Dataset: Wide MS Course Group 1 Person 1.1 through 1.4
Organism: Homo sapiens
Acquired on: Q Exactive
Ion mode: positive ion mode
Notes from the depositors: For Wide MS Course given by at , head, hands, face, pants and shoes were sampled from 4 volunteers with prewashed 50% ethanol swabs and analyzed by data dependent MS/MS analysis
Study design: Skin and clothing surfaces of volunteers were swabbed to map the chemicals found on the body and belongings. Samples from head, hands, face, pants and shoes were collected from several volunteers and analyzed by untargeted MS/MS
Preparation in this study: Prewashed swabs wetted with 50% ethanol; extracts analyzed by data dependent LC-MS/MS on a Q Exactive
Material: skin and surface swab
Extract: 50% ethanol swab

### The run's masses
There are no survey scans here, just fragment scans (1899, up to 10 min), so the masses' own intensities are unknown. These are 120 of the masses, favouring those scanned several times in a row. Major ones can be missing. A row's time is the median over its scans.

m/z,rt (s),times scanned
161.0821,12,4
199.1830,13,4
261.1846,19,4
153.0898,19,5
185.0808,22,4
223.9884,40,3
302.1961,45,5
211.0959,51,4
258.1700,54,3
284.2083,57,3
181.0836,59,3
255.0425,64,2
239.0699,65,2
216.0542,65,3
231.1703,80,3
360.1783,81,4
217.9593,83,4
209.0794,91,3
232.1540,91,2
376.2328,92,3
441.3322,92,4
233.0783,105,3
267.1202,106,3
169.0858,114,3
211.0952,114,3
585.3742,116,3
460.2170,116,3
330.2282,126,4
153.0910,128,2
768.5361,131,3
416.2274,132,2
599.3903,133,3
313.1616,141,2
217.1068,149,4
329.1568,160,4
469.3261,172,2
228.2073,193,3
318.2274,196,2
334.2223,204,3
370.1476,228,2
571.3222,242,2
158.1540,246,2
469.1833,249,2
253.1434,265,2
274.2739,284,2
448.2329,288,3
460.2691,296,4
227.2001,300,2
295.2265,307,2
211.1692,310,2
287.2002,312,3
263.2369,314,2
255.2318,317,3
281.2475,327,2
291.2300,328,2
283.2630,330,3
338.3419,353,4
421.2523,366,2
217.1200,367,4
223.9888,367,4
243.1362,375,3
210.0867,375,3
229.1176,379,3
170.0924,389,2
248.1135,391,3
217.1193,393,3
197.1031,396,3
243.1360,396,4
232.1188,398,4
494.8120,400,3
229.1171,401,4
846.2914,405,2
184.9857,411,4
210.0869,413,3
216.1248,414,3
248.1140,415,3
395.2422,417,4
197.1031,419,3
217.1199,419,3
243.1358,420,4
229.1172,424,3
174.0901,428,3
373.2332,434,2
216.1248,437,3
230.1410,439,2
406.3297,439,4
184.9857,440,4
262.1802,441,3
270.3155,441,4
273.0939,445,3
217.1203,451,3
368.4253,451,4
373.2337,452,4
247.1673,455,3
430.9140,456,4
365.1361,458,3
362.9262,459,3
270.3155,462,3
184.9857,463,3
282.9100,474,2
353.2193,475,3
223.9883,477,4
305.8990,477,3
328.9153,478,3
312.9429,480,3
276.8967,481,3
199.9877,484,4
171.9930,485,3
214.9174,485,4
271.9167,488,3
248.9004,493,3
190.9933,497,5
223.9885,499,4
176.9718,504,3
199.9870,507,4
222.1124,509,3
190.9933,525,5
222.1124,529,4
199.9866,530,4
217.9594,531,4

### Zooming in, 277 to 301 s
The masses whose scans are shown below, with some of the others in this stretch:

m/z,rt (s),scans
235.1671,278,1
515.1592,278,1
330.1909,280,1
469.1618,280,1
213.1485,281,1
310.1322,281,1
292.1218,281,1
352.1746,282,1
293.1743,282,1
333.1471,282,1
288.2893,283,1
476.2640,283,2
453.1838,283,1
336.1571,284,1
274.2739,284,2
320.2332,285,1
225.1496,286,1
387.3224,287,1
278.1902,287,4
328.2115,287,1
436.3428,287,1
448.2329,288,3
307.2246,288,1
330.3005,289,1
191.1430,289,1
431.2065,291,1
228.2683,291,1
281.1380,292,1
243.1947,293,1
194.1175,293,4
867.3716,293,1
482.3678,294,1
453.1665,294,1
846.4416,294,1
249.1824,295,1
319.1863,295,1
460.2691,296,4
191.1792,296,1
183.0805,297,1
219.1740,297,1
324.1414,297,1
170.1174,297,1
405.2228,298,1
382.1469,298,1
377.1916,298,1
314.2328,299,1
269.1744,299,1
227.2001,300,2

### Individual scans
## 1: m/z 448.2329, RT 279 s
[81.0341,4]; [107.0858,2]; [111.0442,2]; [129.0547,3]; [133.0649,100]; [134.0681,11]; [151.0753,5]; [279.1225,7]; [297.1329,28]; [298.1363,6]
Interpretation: Ion C24H34NO7+, likely [M+NH4]+ of C24H30O7; structure open. (p = 0.91). Class: Benzene and substituted derivatives.
Peak formulas, by exact mass:
- 133.0649 = C9H9O+
- 151.0753 = C9H11O2+
- 279.1225 = C15H19O5+
- 297.1329 = C15H21O6+

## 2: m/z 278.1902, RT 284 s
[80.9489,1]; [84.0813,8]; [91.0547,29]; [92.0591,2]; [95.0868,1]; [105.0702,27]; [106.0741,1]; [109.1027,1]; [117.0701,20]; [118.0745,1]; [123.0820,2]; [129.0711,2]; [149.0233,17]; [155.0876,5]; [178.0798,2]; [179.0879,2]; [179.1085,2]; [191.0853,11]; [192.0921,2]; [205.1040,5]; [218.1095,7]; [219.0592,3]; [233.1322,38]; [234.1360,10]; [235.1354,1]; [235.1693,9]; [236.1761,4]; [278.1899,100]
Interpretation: Composition C20H24N+; not identified further. (p = 1.00).
Peak formulas, by exact mass:
- 84.0813 = C5H10N+
- 91.0547 = C7H7+
- 105.0702 = C8H9+
- 117.0701 = C9H9+
- 129.0711 = C10H9+
- 191.0853 = C15H11+
- 218.1095 = C17H14+•
- 233.1322 = C18H17+
- 278.1899 = C20H24N+ (precursor)

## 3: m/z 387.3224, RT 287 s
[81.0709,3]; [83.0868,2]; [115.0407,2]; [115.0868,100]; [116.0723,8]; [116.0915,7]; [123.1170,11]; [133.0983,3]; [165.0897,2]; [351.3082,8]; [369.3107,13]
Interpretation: Tentatively 3-hydroxyhexadecanoyl ornithine, CCCCCCCCCCCCCC(O)CC(=O)NC(CCCN)C(=O)O or a related isomer (C21H42N2O4, [M+H]+). (p = 0.61). Class: Carboxylic acids and derivatives.
Peak formulas, by exact mass:
- 115.0868 = C5H11N2O+
- 123.1170 = C9H15+
- 369.3107 = C21H41N2O3+

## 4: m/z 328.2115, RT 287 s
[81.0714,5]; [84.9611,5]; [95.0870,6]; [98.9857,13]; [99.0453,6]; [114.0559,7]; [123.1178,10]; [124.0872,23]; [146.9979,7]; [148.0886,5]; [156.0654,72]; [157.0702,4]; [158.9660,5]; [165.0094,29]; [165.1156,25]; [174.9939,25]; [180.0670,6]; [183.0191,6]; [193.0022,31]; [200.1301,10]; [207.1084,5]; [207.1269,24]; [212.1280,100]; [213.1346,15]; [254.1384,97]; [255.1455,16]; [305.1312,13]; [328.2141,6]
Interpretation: Composition C17H30NO5+; not identified further. A better scan would help confirm this. (p = 0.93).
Peak formulas, by exact mass:
- 123.1178 = C9H15+
- 156.0654 = C7H10NO3+
- 165.1156 = C10H15NO+•
- 180.0670 = C9H10NO3+
- 207.1269 = C12H17NO2+•
- 212.1280 = C11H18NO3+
- 254.1384 = C13H20NO4+
- 328.2141 = C17H30NO5+ (precursor)

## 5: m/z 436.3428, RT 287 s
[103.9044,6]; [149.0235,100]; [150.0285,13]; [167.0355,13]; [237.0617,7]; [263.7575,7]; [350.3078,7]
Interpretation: Best ion formula, uncertain: C26H46NO4+. A better scan would help confirm this. (p = 0.89).
Peak formulas, by exact mass:
- 149.0235 = C8H5O3+
Ranked candidates for C26H42O4 [M+NH4]+:
- Dinonyl phthalate, CCCCCCCCCOC(=O)c1ccccc1C(=O)OCCCCCCCCC (11%)
- 2-(16-methylheptadecan-7-yloxycarbonyl)benzoic acid, CCCCCCC(CCCCCCCCC(C)C)OC(=O)c1ccccc1C(=O)O (5%)
- 2-octadecoxycarbonylbenzoic acid, CCCCCCCCCCCCCCCCCCOC(=O)c1ccccc1C(=O)O (5%)
- Octyl decyl phthalate, CCCCCCCCCCOC(=O)c1ccccc1C(=O)OCCCCCCCC (4%)
- 2-(2-methylheptadecan-4-yloxycarbonyl)benzoic acid, CCCCCCCCCCCCCC(CC(C)C)OC(=O)c1ccccc1C(=O)O (4%)
- something else (71%)

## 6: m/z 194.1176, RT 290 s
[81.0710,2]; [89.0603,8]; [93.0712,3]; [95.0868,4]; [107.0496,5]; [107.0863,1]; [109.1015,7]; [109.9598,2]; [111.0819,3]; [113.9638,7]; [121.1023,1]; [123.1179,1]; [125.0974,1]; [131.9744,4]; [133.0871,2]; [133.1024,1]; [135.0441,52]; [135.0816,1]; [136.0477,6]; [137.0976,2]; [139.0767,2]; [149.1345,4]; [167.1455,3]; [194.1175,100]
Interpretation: Composition C11H16NO2+; not identified further. (p = 1.00).
Peak formulas, by exact mass:
- 81.0710 = C6H9+
- 107.0496 = C7H7O+
- 109.1015 = C8H13+
- 135.0441 = C8H7O2+
- 139.0767 = C8H11O2+
- 194.1175 = C11H16NO2+ (precursor)

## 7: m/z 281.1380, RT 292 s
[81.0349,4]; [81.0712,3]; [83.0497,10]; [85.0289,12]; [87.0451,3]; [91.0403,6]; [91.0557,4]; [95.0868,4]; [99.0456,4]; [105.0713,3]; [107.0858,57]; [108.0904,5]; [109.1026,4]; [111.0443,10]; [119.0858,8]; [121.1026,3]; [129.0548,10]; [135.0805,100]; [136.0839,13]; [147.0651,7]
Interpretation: Composition C15H21O5+; not identified further. (p = 0.99).
Peak formulas, by exact mass:
- 83.0497 = C5H7O+
- 85.0289 = C4H5O2+
- 107.0858 = C8H11+
- 111.0443 = C6H7O2+
- 119.0858 = C9H11+
- 129.0548 = C6H9O3+
- 135.0805 = C9H11O+
- 147.0651 = C6H11O4+
Ranked candidates for C15H22O6 [M+H-H2O]+:
- Cc1ccc(C2OC(CO)C(O)C(C(O)CO)O2)cc1C (9%)
- Cc1ccc(C2OCC(O)C(C(O)C(O)CO)O2)c(C)c1 (5%)
- something else (86%)

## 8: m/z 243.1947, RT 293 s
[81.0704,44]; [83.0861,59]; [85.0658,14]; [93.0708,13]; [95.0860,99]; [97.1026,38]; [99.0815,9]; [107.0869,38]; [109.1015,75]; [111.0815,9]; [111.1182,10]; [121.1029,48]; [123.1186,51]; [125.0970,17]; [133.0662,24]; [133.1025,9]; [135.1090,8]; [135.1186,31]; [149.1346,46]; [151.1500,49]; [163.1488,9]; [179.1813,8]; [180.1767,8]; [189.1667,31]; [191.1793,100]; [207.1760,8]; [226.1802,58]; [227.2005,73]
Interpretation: Composition C14H27O3+; not identified further. A better scan would help confirm this.

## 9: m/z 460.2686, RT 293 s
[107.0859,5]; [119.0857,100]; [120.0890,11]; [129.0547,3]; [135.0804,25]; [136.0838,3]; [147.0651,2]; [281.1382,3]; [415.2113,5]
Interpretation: Ion C26H38NO6+, likely [M+NH4]+ of C26H34O6; structure open. A better scan would help confirm this. (p = 0.71).
Peak formulas, by exact mass:
- 107.0859 = C8H11+
- 119.0857 = C9H11+
- 135.0804 = C9H11O+
- 415.2113 = C24H31O6+

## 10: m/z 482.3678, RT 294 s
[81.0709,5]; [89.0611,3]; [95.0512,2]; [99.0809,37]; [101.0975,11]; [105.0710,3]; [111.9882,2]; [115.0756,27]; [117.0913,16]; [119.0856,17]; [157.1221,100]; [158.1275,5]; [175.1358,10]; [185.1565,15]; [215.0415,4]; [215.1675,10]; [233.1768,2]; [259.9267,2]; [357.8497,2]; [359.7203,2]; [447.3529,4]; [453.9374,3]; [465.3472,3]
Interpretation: Ion C24H52NO8+, likely [M+NH4]+ of C24H48O8; structure open. (p = 0.85).
Peak formulas, by exact mass:
- 81.0709 = C6H9+
- 99.0809 = C6H11O+
- 115.0756 = C6H11O2+
- 117.0913 = C6H13O2+
- 119.0856 = C9H11+
- 157.1221 = C9H17O2+
- 215.1675 = C15H21N+•
Ranked candidates for C24H48O8 [M+NH4]+:
- C=CCOCC(C)OCC(C)OCC(C)OCC(C)OCC(C)OCC(C)OCC(C)O (in silico) (18%)
- C=CCOC(C)COC(C)COC(C)COC(C)COC(C)COC(C)COC(C)CO (in silico) (3%)
- something else (79%)

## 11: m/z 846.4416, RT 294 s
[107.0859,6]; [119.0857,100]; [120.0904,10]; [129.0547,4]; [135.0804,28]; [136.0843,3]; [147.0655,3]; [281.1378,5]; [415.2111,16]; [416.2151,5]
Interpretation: Fragments with one fitting formula: 119.0857 C9H11+, 107.0859 C8H11+.

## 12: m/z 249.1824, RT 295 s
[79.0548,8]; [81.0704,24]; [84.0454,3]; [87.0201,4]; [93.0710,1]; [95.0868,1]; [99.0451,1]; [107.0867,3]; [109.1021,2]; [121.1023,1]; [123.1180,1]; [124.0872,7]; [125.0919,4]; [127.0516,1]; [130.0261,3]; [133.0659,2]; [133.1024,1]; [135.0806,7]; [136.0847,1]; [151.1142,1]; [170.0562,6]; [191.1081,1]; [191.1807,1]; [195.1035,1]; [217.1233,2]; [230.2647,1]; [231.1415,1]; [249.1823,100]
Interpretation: Ion C14H26NaO2+, likely [M+Na]+ of C14H26O2; structure open. Another ion of the same compound would help confirm this. (p = 0.89).
Peak formulas, by exact mass:
- 79.0548 = C6H7+
- 81.0704 = C6H9+
- 93.0710 = C7H9+
- 99.0451 = C5H7O2+
- 107.0867 = C8H11+
- 109.1021 = C8H13+
- 121.1023 = C9H13+
- 123.1180 = C9H15+
- 249.1823 = C14H26NaO2+ (precursor)

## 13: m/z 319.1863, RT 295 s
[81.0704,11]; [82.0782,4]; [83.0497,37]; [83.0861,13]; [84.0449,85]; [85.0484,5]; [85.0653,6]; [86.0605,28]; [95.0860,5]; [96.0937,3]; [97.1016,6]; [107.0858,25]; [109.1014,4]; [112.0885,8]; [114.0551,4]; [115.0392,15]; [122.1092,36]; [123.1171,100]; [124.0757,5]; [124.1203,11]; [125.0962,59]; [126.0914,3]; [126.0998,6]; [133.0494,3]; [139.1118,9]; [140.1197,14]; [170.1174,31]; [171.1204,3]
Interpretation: Ion C14H27N2O6+, likely [M+NH4]+ of C14H23NO6; structure open. Another ion of the same compound would help confirm this. (p = 0.90).
Peak formulas, by exact mass:
- 81.0704 = C6H9+
- 83.0497 = C5H7O+
- 83.0861 = C6H11+
- 84.0449 = C4H6NO+
- 85.0653 = C5H9O+
- 86.0605 = C4H8NO+
- 95.0860 = C7H11+
- 97.1016 = C7H13+
- 107.0858 = C8H11+
- 109.1014 = C8H13+
- 115.0392 = C5H7O3+
- 123.1171 = C9H15+
- 124.0757 = C7H10NO+
- 125.0962 = C8H13O+
- 139.1118 = C9H15O+
- 170.1174 = C9H16NO2+

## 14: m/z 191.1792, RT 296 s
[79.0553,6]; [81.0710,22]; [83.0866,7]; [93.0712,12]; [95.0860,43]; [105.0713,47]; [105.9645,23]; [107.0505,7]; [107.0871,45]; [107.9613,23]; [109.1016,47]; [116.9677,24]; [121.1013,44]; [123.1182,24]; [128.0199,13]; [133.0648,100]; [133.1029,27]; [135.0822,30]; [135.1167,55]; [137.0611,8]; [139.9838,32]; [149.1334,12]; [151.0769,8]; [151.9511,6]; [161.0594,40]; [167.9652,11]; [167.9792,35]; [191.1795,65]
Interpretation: Appears at about the same time as scan 12, and the two masses fit one molecule, C14H26O2, as [M+Na]+ there and [M+H-2H2O]+ here. That would make the ion C14H23+.

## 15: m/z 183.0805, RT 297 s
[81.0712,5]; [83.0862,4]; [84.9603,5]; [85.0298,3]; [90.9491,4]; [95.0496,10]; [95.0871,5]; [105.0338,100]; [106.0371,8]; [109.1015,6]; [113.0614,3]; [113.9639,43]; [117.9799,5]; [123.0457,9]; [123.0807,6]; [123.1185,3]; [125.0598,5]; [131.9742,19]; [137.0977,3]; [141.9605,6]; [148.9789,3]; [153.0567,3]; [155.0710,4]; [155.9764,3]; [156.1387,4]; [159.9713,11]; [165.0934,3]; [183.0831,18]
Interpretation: Benzophenone, O=C(c1ccccc1)c1ccccc1; C13H10O, [M+H]+. No standard was run. (p = 0.94). Class: Benzene and substituted derivatives.
Peak formulas, by exact mass:
- 95.0496 = C6H7O+
- 105.0338 = C7H5O+ benzoyl
- 183.0831 = C13H11O+ (precursor)
Ranked candidates for C13H10O [M+H]+:
- Benzophenone, O=C(c1ccccc1)c1ccccc1 (94%)
- something else (6%)

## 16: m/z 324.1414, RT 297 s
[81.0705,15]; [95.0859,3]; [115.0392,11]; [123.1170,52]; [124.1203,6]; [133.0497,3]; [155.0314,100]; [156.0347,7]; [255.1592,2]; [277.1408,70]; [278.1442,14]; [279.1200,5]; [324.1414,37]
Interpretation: Appears at about the same time as scan 13, and together they fit one molecule, C14H23NO6, as [M+NH4]+ there and [M+Na]+ here. So this ion is probably C14H23NNaO6+.
Peak formulas, by exact mass:
- 81.0705 = C6H9+
- 115.0392 = C5H7O3+
- 123.1170 = C9H15+
- 155.0314 = C5H8NaO4+
- 279.1200 = C13H20NaO5+
- 324.1414 = C14H23NNaO6+ (precursor)

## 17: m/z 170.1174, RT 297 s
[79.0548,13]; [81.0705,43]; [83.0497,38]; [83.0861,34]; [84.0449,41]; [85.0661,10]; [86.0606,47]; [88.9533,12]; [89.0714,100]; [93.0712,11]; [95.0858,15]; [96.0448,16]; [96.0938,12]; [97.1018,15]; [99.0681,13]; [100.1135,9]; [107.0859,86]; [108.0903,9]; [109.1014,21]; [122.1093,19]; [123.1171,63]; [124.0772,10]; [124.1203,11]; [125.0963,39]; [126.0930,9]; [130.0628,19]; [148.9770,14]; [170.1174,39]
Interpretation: Ion C9H16NO2+, likely [M+H]+ of C9H15NO2; structure open. (p = 0.89).
Peak formulas, by exact mass:
- 79.0548 = C6H7+
- 81.0705 = C6H9+
- 83.0497 = C5H7O+
- 83.0861 = C6H11+
- 84.0449 = C4H6NO+
- 86.0606 = C4H8NO+
- 95.0858 = C7H11+
- 96.0448 = C5H6NO+
- 97.1018 = C7H13+
- 107.0859 = C8H11+
- 109.1014 = C8H13+
- 125.0963 = C8H13O+
- 170.1174 = C9H16NO2+ (precursor)

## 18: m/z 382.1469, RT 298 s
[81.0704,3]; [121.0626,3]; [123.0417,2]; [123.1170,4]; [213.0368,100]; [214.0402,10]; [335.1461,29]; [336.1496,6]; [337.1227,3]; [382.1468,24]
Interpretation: Best ion formula, uncertain: C16H25NNaO8+. (p = 0.64).
Peak formulas, by exact mass:
- 123.1170 = C9H15+
- 213.0368 = C7H10NaO6+
- 382.1468 = C16H25NNaO8+ (precursor)

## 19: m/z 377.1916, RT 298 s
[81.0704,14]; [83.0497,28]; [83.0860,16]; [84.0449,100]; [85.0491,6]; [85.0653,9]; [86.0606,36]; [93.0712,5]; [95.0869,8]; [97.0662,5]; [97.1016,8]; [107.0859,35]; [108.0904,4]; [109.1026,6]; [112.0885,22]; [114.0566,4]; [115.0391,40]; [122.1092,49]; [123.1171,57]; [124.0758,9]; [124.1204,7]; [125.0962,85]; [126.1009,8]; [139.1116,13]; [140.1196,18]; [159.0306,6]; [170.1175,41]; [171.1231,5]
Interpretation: Formula candidates: C16H29N2O8+ 0.57. The first would be C16H28N2O8 as [M+H]+. Under C16H29N2O8+: fragments: 170.1175 C9H16NO2+, 139.1116 C9H15O+, 125.0962 C8H13O+, 124.0758 C7H10NO+, 123.1171 C9H15+, 115.0391 C5H7O3+, 107.0859 C8H11+, 97.1016 C7H13+, 86.0606 C4H8NO+, 85.0653 C5H9O+, 84.0449 C4H6NO+, 83.0860 C6H11+, 83.0497 C5H7O+, 81.0704 C6H9+.

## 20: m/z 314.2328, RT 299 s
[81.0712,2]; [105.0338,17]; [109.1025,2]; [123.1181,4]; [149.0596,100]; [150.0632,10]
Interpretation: Best ion formula, uncertain: C17H32NO4+. The call may need more than this one scan. (p = 0.65).
Peak formulas, by exact mass:
- 105.0338 = C7H5O+
- 149.0596 = C9H9O2+

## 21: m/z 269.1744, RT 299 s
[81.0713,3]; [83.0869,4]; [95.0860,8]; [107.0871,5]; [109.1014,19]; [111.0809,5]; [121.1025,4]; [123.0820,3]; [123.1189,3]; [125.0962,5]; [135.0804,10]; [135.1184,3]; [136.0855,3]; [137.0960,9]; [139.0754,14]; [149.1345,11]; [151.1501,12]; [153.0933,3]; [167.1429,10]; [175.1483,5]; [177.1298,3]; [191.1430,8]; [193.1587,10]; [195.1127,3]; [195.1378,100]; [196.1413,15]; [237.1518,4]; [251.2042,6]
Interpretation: Ion C15H25O4+, likely [M+H]+ of C15H24O4; structure open. (p = 0.91).
Peak formulas, by exact mass:
- 95.0860 = C7H11+
- 109.1014 = C8H13+
- 111.0809 = C7H11O+
- 125.0962 = C8H13O+
- 135.0804 = C9H11O+
- 137.0960 = C9H13O+
- 139.0754 = C8H11O2+
- 167.1429 = C11H19O+
- 175.1483 = C13H19+
- 191.1430 = C13H19O+
- 193.1587 = C13H21O+
- 195.1378 = C12H19O2+

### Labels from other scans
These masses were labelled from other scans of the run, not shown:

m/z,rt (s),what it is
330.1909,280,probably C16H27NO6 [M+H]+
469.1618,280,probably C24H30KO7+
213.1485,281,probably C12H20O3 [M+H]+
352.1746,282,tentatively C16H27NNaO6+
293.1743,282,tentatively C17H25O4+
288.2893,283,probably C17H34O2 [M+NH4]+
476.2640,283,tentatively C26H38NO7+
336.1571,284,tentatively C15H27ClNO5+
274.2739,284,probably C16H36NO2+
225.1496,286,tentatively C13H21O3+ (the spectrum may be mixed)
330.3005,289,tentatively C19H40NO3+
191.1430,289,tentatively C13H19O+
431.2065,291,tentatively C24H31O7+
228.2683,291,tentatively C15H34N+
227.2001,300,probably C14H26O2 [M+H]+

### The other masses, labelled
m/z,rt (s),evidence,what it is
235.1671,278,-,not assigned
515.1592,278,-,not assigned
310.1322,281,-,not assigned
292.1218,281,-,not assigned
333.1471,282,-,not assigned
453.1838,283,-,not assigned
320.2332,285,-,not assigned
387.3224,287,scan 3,"tentatively 3-hydroxyhexadecanoyl ornithine or an isomer, C21H42N2O4 [M+H]+"
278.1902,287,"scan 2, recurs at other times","C20H24N+ (perhaps background, or a peak's tail)"
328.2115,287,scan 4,probably C17H30NO5+
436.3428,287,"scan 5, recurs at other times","tentatively C26H46NO4+ (perhaps background, or a peak's tail)"
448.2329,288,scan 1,probably C24H30O7 [M+NH4]+
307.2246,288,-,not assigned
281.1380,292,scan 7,C15H21O5+
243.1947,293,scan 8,probably C14H27O3+
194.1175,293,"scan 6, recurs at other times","C11H16NO2+ (perhaps background, or a peak's tail)"
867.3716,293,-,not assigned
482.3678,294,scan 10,probably C24H48O8 [M+NH4]+
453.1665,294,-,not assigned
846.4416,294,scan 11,not assigned
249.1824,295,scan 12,probably C14H26O2 [M+Na]+
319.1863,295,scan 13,probably C14H23NO6 [M+NH4]+
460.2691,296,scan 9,probably C26H34O6 [M+NH4]+
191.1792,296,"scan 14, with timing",probably [M+H-2H2O]+ of the molecule that gives 249.1824 (C14H26O2)
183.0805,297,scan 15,"Benzophenone, C13H10O [M+H]+, usually a lab contaminant"
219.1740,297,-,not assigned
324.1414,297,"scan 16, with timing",probably [M+Na]+ of the molecule that gives 319.1863 (C14H23NO6)
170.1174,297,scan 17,probably C9H15NO2 [M+H]+
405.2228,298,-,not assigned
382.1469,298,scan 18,tentatively C16H25NNaO8+
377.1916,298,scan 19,not assigned
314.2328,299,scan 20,tentatively C17H32NO4+
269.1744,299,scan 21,probably C15H24O4 [M+H]+

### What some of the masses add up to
- At 295 s, 2 masses probably come from one molecule, C14H26O2: 249.1824 [M+Na]+ and 191.1792 [M+H-2H2O]+.
- At 295 s, 2 masses probably come from one molecule, C14H23NO6: 319.1863 [M+NH4]+ and 324.1414 [M+Na]+.